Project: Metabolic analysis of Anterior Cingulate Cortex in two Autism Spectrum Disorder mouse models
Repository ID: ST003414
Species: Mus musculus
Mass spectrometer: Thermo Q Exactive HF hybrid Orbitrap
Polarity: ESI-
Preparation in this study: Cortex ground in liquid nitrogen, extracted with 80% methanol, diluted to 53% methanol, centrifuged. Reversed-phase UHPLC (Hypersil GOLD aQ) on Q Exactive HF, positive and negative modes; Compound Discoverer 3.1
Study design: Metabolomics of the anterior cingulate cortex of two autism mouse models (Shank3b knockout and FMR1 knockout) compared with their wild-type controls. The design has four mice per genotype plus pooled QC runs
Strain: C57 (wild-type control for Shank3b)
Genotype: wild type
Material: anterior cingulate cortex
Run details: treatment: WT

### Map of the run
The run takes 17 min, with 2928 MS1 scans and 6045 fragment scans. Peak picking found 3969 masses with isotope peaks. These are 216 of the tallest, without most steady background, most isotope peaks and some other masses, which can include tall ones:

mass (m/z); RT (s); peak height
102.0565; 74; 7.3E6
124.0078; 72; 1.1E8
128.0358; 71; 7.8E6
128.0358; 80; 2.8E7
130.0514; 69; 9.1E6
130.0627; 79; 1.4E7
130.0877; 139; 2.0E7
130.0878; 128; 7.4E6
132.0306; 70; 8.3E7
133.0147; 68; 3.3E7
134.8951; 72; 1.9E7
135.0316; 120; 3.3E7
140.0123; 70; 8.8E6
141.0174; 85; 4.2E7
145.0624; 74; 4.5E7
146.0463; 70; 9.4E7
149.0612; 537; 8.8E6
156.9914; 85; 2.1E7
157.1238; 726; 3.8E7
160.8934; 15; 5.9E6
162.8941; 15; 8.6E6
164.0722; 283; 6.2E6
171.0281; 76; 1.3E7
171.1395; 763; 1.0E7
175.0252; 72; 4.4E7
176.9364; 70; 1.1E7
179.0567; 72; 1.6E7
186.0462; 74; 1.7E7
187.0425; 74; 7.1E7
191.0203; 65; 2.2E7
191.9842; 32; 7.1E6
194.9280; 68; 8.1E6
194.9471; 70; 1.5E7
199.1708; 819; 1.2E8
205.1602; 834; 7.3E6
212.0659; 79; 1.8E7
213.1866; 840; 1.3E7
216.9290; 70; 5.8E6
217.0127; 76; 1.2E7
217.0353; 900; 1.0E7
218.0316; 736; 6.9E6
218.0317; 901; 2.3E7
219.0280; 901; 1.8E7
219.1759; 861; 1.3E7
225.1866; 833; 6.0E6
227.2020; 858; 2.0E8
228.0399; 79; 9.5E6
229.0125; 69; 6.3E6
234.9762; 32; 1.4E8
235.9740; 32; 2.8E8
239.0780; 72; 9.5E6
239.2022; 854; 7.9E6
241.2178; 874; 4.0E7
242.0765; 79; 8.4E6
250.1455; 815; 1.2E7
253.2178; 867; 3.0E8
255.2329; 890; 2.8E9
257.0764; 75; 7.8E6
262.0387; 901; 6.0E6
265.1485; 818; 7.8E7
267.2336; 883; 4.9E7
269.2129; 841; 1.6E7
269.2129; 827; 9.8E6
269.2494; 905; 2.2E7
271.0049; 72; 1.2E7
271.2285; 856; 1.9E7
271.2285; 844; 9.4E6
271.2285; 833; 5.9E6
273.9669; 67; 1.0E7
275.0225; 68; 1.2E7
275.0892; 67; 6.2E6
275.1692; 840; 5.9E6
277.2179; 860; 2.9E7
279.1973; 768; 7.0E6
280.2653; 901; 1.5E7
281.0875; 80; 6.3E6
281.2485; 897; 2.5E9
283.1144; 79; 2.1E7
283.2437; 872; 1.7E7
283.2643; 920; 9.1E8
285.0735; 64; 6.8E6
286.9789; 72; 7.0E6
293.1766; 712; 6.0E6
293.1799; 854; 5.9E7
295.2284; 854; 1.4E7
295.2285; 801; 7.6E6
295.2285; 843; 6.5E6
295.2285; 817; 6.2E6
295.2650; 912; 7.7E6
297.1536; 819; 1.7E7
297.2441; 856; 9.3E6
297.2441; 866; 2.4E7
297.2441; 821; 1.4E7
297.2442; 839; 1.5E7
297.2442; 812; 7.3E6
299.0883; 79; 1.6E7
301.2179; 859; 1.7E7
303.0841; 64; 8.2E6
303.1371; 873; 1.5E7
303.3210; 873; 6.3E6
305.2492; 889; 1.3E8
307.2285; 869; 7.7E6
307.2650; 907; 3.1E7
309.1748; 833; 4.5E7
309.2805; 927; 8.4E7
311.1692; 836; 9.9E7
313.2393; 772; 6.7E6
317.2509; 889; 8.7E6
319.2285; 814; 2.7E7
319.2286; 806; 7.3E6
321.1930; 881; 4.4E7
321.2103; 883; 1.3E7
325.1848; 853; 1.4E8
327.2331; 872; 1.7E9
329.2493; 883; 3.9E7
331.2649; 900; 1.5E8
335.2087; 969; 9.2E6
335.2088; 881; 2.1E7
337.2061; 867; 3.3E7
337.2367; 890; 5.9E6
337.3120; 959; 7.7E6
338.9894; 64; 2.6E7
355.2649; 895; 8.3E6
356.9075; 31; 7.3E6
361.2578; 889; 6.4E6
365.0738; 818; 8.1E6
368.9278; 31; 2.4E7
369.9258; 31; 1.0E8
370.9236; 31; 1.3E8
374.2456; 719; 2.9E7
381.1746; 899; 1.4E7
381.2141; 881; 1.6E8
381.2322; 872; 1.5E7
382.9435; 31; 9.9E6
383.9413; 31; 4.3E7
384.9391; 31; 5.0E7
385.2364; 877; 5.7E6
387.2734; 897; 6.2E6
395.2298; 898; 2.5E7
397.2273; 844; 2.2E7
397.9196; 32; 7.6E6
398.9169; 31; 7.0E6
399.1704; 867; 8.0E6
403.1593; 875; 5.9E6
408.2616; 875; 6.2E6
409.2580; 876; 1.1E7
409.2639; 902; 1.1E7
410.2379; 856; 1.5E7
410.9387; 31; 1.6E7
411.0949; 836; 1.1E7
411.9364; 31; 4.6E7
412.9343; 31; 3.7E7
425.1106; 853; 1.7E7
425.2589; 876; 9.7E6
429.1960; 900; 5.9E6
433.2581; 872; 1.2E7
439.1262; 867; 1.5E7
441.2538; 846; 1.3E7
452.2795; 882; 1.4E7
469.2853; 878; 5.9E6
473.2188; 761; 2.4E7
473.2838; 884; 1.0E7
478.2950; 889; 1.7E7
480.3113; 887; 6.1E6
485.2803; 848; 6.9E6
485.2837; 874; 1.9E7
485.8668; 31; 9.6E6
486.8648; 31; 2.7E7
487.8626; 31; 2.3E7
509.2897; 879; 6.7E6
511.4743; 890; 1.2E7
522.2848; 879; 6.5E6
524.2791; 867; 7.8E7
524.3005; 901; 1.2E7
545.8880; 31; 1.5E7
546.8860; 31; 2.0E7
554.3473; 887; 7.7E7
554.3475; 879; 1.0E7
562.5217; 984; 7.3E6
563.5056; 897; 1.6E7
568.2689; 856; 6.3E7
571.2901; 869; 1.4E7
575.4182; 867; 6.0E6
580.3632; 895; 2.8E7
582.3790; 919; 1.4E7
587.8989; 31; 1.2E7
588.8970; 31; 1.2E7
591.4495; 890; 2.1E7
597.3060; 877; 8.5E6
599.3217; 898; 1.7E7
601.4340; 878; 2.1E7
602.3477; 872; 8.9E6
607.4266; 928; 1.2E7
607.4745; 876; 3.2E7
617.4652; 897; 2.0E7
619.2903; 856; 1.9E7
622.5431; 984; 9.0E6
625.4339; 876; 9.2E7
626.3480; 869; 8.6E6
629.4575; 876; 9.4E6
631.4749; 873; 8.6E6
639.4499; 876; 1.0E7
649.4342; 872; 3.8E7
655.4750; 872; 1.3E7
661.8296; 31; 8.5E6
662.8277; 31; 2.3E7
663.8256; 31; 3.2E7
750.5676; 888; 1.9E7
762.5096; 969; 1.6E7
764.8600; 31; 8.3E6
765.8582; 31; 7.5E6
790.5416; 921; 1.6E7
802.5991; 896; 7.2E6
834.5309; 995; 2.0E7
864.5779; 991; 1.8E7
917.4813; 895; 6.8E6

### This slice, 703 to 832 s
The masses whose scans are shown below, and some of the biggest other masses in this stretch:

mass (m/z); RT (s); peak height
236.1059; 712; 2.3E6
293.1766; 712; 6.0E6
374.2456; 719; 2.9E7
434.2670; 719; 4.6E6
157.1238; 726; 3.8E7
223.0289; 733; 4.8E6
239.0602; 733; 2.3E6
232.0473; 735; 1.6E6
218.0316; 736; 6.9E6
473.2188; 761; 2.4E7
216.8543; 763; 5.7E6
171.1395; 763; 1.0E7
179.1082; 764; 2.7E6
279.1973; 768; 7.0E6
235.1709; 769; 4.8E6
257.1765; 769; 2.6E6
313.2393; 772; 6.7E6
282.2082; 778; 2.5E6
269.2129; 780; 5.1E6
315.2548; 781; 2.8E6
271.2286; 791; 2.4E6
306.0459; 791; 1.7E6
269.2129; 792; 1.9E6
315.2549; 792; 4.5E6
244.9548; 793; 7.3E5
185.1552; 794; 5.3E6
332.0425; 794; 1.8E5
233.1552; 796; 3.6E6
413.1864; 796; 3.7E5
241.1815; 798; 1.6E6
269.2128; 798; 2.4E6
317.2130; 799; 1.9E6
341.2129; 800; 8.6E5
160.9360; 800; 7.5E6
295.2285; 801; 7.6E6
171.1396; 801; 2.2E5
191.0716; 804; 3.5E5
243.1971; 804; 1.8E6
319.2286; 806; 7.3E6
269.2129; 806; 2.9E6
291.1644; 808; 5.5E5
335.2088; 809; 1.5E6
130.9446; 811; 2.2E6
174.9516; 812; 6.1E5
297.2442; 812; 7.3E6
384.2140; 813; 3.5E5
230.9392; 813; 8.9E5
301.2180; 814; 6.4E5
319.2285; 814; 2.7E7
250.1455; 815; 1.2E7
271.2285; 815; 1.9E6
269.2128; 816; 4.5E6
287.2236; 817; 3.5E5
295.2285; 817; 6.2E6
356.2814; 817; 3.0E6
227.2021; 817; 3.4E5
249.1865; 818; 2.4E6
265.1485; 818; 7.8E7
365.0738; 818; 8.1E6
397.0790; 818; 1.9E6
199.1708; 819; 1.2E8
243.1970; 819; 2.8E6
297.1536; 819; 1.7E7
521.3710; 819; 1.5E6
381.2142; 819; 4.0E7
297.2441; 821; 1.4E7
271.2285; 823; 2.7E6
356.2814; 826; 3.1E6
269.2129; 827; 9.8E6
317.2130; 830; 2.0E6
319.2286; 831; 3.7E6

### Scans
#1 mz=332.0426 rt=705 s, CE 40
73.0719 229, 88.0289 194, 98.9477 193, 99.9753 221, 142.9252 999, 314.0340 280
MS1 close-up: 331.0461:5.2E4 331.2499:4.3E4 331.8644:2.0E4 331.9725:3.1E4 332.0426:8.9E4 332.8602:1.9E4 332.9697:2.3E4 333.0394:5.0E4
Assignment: Likely inorganic or metal-containing ion. This scan alone may not settle the call.

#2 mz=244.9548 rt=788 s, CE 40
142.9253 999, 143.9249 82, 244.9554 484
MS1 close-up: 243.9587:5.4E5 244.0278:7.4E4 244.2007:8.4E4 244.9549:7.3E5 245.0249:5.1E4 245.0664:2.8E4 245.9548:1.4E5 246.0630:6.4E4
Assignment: Likely inorganic or metal-containing ion.

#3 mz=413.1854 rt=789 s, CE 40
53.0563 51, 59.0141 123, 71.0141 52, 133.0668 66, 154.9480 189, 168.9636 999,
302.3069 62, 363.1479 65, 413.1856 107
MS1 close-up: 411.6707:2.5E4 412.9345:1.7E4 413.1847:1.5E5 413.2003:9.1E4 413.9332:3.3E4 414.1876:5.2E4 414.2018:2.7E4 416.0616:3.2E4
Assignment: Formula: undetermined. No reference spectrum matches.

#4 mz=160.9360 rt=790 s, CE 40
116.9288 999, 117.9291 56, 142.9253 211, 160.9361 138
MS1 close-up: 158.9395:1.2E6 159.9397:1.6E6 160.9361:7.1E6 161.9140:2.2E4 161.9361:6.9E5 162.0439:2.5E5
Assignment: Likely inorganic or metal-containing ion.

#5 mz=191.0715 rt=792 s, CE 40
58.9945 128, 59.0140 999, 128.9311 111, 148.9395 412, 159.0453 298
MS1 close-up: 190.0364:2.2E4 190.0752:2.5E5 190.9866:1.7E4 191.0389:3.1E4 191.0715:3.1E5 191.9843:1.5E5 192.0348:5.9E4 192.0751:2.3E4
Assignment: Losses from the precursor: CH4O to 159.0453. Formula: undetermined. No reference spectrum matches.

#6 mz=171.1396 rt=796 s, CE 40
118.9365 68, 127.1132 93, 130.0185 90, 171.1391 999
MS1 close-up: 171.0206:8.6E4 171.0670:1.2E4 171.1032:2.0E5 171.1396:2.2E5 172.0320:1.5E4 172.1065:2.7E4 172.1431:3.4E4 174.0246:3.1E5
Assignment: C10H19O2-; most likely C10H20O2 as [M-H]-. No structure assigned. The spectrum may be mixed.

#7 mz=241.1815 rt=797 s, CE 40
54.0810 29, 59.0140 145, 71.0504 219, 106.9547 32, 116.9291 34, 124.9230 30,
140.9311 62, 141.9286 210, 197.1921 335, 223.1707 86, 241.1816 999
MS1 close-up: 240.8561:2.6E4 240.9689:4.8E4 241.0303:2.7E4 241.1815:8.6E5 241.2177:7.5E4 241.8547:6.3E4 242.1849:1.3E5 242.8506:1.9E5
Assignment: Fragments: 223.1707 C14H23O2-, 197.1921 C13H25O-, 71.0504 C4H7O-, 59.0140 C2H3O2-. C14H25O3-; most likely C14H26O3 as [M-H]-. No structure assigned.
Candidates for C14H26O3 [M-H]-, with the chance of each: 4-keto myristic acid, CCCCCCCCCCC(=O)CCC(=O)O, p=7%; 12-oxotetradecanoic acid, CCC(=O)CCCCCCCCCCC(=O)O, p=3%; none of these, p=90%

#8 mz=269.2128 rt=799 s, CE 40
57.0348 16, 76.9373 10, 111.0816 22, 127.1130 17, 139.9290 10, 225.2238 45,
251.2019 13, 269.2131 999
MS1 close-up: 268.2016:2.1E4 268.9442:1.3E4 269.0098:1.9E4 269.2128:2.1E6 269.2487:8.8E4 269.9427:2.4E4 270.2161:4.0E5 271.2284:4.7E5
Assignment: Fragment formulas: 225.2238 C15H29O-, 127.1130 C8H15O-, 111.0816 C7H11O-, 57.0348 C3H5O-. Ion formula C16H29O3-; adduct and structure open. Class: Fatty Acyls.

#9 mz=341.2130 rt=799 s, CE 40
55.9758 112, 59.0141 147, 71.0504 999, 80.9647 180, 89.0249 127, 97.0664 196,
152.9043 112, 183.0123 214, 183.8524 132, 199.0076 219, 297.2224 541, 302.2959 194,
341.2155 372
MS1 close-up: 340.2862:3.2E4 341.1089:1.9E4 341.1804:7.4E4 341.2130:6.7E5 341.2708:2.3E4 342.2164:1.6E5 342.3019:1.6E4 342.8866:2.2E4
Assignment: Losses from the precursor: CO2 to 297.2224. C22H29O3-; most likely C22H30O3 as [M-H]-. No structure assigned.

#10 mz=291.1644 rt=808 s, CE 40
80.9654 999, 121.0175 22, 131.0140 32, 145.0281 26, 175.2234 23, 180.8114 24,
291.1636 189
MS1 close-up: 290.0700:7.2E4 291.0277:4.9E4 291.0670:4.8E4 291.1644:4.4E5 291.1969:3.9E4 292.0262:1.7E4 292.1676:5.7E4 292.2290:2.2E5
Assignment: Ion formula C14H27O4S-; adduct and structure open.

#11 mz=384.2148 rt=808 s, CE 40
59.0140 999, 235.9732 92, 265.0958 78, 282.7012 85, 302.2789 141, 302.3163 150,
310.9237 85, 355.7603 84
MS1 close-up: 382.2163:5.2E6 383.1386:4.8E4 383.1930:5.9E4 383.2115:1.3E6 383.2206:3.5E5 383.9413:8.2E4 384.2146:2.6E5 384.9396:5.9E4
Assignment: Formula candidates: C18H30N3O6-, score 0.17. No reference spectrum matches.

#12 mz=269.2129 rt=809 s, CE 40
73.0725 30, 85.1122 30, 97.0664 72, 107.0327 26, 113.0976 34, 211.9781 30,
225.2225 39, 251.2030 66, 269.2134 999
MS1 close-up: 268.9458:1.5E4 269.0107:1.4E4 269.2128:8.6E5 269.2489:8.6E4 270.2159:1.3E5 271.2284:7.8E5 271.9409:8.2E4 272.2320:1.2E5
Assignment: Ion formula C16H29O3-; adduct and structure open. Class: Fatty Acyls.

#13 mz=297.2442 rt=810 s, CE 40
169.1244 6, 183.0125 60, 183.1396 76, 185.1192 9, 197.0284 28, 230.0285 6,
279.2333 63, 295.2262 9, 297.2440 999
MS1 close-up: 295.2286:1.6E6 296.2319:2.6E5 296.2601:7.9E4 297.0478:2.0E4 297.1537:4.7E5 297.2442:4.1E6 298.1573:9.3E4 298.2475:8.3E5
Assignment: Ion formula C18H33O3-; adduct and structure open. Class: Fatty Acyls.

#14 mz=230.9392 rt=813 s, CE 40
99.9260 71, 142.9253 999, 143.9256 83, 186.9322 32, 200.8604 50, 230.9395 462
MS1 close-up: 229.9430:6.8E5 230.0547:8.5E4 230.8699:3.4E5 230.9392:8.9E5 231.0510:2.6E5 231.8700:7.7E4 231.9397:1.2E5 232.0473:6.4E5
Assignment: Likely inorganic or metal-containing ion.

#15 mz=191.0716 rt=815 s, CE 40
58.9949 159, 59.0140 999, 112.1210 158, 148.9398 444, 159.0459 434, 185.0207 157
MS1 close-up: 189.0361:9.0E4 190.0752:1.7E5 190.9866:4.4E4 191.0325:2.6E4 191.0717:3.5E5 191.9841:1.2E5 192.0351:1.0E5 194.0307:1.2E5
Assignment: Losses from the precursor: CH4O to 159.0459. Formula: undetermined. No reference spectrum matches.

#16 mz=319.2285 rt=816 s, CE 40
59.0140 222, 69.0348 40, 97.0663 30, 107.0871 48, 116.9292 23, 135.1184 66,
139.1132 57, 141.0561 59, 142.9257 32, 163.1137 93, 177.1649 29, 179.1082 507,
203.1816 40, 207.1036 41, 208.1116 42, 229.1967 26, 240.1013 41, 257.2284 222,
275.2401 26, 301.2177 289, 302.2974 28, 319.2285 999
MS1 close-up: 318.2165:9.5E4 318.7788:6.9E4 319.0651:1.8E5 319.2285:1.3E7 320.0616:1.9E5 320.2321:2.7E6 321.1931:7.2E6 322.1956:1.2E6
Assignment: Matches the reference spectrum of FA 20:4;O: C20H32O3, ion [M-H]-.

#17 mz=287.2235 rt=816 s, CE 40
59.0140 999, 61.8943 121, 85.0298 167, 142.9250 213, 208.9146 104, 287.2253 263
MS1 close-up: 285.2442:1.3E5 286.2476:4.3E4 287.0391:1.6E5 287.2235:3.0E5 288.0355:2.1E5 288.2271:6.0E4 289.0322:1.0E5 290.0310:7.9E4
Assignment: Ion formula probably C16H31O4-.

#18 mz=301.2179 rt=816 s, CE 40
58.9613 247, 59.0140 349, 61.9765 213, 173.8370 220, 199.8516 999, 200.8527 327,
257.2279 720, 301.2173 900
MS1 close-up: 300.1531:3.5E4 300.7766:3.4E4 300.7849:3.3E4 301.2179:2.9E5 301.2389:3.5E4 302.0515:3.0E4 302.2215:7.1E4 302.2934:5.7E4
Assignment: Elutes with scan 16, which has this ion among its fragments, so it may be a piece formed before the scan. Going by this scan only: Losses from the precursor: CO2 to 257.2279. Fragment formulas: 257.2279 C19H29-, 59.0140 C2H3O2-. Ion formula C20H29O2-; adduct and structure open. Much of the strong signal is not assigned to this ion.

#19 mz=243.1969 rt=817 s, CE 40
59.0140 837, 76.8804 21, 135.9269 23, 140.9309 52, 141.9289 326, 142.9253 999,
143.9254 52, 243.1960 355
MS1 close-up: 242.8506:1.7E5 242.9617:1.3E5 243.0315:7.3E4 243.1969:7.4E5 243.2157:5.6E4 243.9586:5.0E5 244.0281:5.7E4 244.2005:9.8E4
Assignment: Ion formula C14H27O3-; adduct and structure open.

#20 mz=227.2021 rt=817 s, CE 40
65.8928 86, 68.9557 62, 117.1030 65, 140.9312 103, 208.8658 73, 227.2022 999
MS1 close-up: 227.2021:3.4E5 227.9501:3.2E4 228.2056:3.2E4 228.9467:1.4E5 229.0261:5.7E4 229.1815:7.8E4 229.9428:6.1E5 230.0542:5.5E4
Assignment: Ion formula probably C14H27O2-.

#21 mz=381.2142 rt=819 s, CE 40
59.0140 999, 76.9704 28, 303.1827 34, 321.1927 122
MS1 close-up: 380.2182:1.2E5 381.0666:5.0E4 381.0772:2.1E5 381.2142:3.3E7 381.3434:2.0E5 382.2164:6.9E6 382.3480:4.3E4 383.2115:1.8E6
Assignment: Losses from the precursor: C2H4O2 to 321.1927. Formula candidates: C17H33O9-, score 0.89; C18H37O4S2-, score 0.10. If C17H33O9-: fragment formulas: 321.1927 C15H29O7-, 59.0140 C2H3O2-. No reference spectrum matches.

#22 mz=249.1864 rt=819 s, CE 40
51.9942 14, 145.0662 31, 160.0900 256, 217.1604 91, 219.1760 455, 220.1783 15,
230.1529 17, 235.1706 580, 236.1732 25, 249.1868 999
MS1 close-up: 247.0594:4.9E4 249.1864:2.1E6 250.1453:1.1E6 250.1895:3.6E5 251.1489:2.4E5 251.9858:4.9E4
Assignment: C16H25O2-; most likely C16H26O2 as [M-H]-. No structure assigned. Class: Benzene and substituted derivatives.
Candidates for C16H26O2 [M-H]-, with the chance of each: 2,6-ditert-butyl-4-(methoxymethyl)phenol, COCc1cc(C(C)(C)C)c(O)c(C(C)(C)C)c1, p=24%; 4-(methoxymethyl)-2,6-bis(2-methylpropyl)phenol, COCc1cc(CC(C)C)c(O)c(CC(C)C)c1, p=6%; Cc1cc(C(C)(C)CC(C)(C)C)cc(CO)c1O, p=6%; 2,6-di(butan-2-yl)-4-(methoxymethyl)phenol, CCC(C)c1cc(COC)cc(C(C)CC)c1O, p=4%; none of these, p=60%

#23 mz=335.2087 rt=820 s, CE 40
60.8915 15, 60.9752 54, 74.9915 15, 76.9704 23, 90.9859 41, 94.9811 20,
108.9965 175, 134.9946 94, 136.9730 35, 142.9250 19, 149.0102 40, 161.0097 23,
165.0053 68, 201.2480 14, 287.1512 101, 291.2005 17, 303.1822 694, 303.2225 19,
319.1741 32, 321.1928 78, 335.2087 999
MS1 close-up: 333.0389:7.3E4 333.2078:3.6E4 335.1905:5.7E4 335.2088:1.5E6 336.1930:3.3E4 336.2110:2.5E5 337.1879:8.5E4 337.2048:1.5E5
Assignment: Losses from the precursor: CH4O to 303.1822. Formula candidates: C16H31O7-, score 0.50. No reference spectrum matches.

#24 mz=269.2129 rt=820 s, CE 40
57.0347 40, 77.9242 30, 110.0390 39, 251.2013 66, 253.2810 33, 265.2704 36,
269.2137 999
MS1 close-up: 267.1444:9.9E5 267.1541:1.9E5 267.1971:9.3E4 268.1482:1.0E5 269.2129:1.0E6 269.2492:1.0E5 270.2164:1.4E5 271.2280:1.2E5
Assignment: Losses from the precursor: H2O to 251.2013. Ion formula C16H29O3-; adduct and structure open.

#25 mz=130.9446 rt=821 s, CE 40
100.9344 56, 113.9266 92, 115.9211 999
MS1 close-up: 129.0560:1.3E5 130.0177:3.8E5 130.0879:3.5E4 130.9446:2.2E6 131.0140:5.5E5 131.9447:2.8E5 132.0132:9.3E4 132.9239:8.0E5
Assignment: Likely inorganic or metal-containing ion.

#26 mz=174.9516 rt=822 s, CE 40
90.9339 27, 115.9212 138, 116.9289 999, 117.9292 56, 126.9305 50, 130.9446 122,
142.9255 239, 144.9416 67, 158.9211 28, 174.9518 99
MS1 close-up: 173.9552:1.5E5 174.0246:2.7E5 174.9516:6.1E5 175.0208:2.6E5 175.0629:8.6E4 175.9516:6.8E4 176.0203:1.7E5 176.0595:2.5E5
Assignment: Likely inorganic or metal-containing ion.

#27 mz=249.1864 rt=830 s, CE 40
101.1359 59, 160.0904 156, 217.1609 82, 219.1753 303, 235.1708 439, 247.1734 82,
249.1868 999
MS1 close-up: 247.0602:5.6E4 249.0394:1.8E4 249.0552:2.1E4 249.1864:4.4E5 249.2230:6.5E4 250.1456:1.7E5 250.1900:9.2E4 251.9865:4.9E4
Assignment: C16H25O2-; most likely C16H26O2 as [M-H]-. No structure assigned. Class: Benzene and substituted derivatives.
Candidates for C16H26O2 [M-H]-, with the chance of each: 2,6-ditert-butyl-4-(methoxymethyl)phenol, COCc1cc(C(C)(C)C)c(O)c(C(C)(C)C)c1, p=24%; 4-(methoxymethyl)-2,6-bis(2-methylpropyl)phenol, COCc1cc(CC(C)C)c(O)c(CC(C)C)c1, p=6%; Cc1cc(C(C)(C)CC(C)(C)C)cc(CO)c1O, p=6%; 2,6-di(butan-2-yl)-4-(methoxymethyl)phenol, CCC(C)c1cc(COC)cc(C(C)CC)c1O, p=4%; none of these, p=60%

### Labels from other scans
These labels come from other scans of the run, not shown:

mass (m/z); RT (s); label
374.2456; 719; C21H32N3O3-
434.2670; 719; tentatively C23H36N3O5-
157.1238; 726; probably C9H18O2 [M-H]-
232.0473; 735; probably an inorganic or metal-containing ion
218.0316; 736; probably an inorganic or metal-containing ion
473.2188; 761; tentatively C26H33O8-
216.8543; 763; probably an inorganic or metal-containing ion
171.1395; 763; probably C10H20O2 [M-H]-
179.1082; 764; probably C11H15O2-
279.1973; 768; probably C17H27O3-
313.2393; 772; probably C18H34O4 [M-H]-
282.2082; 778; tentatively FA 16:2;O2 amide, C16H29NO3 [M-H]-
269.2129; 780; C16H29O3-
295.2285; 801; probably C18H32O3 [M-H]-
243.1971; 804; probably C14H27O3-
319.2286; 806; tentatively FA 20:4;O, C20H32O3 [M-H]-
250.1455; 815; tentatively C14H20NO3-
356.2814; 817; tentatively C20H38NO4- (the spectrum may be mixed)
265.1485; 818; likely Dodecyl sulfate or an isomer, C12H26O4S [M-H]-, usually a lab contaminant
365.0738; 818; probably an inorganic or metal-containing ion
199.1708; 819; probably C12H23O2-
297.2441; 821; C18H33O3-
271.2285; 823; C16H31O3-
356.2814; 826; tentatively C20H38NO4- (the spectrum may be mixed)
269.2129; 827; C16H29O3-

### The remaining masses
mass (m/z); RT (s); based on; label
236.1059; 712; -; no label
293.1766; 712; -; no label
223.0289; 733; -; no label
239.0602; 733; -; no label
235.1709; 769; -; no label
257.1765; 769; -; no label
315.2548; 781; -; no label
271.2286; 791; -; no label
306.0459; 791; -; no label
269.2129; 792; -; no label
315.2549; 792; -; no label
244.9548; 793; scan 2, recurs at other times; probably an inorganic or metal-containing ion (perhaps background, or a peak's tail)
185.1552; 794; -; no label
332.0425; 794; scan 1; probably an inorganic or metal-containing ion
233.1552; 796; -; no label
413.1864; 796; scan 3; no label
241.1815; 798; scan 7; probably C14H26O3 [M-H]-
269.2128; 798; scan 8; C16H29O3-
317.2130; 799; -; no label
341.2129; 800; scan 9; probably C22H30O3 [M-H]-
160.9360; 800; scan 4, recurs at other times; probably an inorganic or metal-containing ion (perhaps background, or a peak's tail)
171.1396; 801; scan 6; probably C10H20O2 [M-H]- (the spectrum may be mixed)
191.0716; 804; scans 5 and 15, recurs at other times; no label (perhaps background, or a peak's tail)
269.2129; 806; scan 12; C16H29O3-
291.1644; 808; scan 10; C14H27O4S-
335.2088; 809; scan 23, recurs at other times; no label (perhaps background, or a peak's tail)
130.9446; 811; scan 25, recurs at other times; probably an inorganic or metal-containing ion (perhaps background, or a peak's tail)
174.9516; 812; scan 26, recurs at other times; probably an inorganic or metal-containing ion (perhaps background, or a peak's tail)
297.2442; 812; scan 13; C18H33O3-
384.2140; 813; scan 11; no label
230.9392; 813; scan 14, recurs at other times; probably an inorganic or metal-containing ion (perhaps background, or a peak's tail)
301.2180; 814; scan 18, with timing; C20H29O2-, probably an in-source fragment of the molecule that gives 319.2285 (putatively FA 20:4;O)
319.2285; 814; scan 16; putatively FA 20:4;O, C20H32O3 [M-H]-
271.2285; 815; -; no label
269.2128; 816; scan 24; probably C16H29O3-
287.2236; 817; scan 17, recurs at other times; tentatively C16H31O4- (perhaps background, or a peak's tail)
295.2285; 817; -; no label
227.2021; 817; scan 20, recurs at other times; tentatively C14H27O2- (perhaps background, or a peak's tail)
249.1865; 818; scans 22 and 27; probably C16H26O2 [M-H]-
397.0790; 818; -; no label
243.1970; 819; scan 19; probably C14H27O3-
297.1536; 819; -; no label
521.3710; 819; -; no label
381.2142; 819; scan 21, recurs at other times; no label (perhaps background, or a peak's tail)
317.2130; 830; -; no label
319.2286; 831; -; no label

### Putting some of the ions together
- At 814 s, 2 masses probably come from one molecule, putatively FA 20:4;O (C20H32O3): 319.2285 [M-H]- and 301.2180 fragment.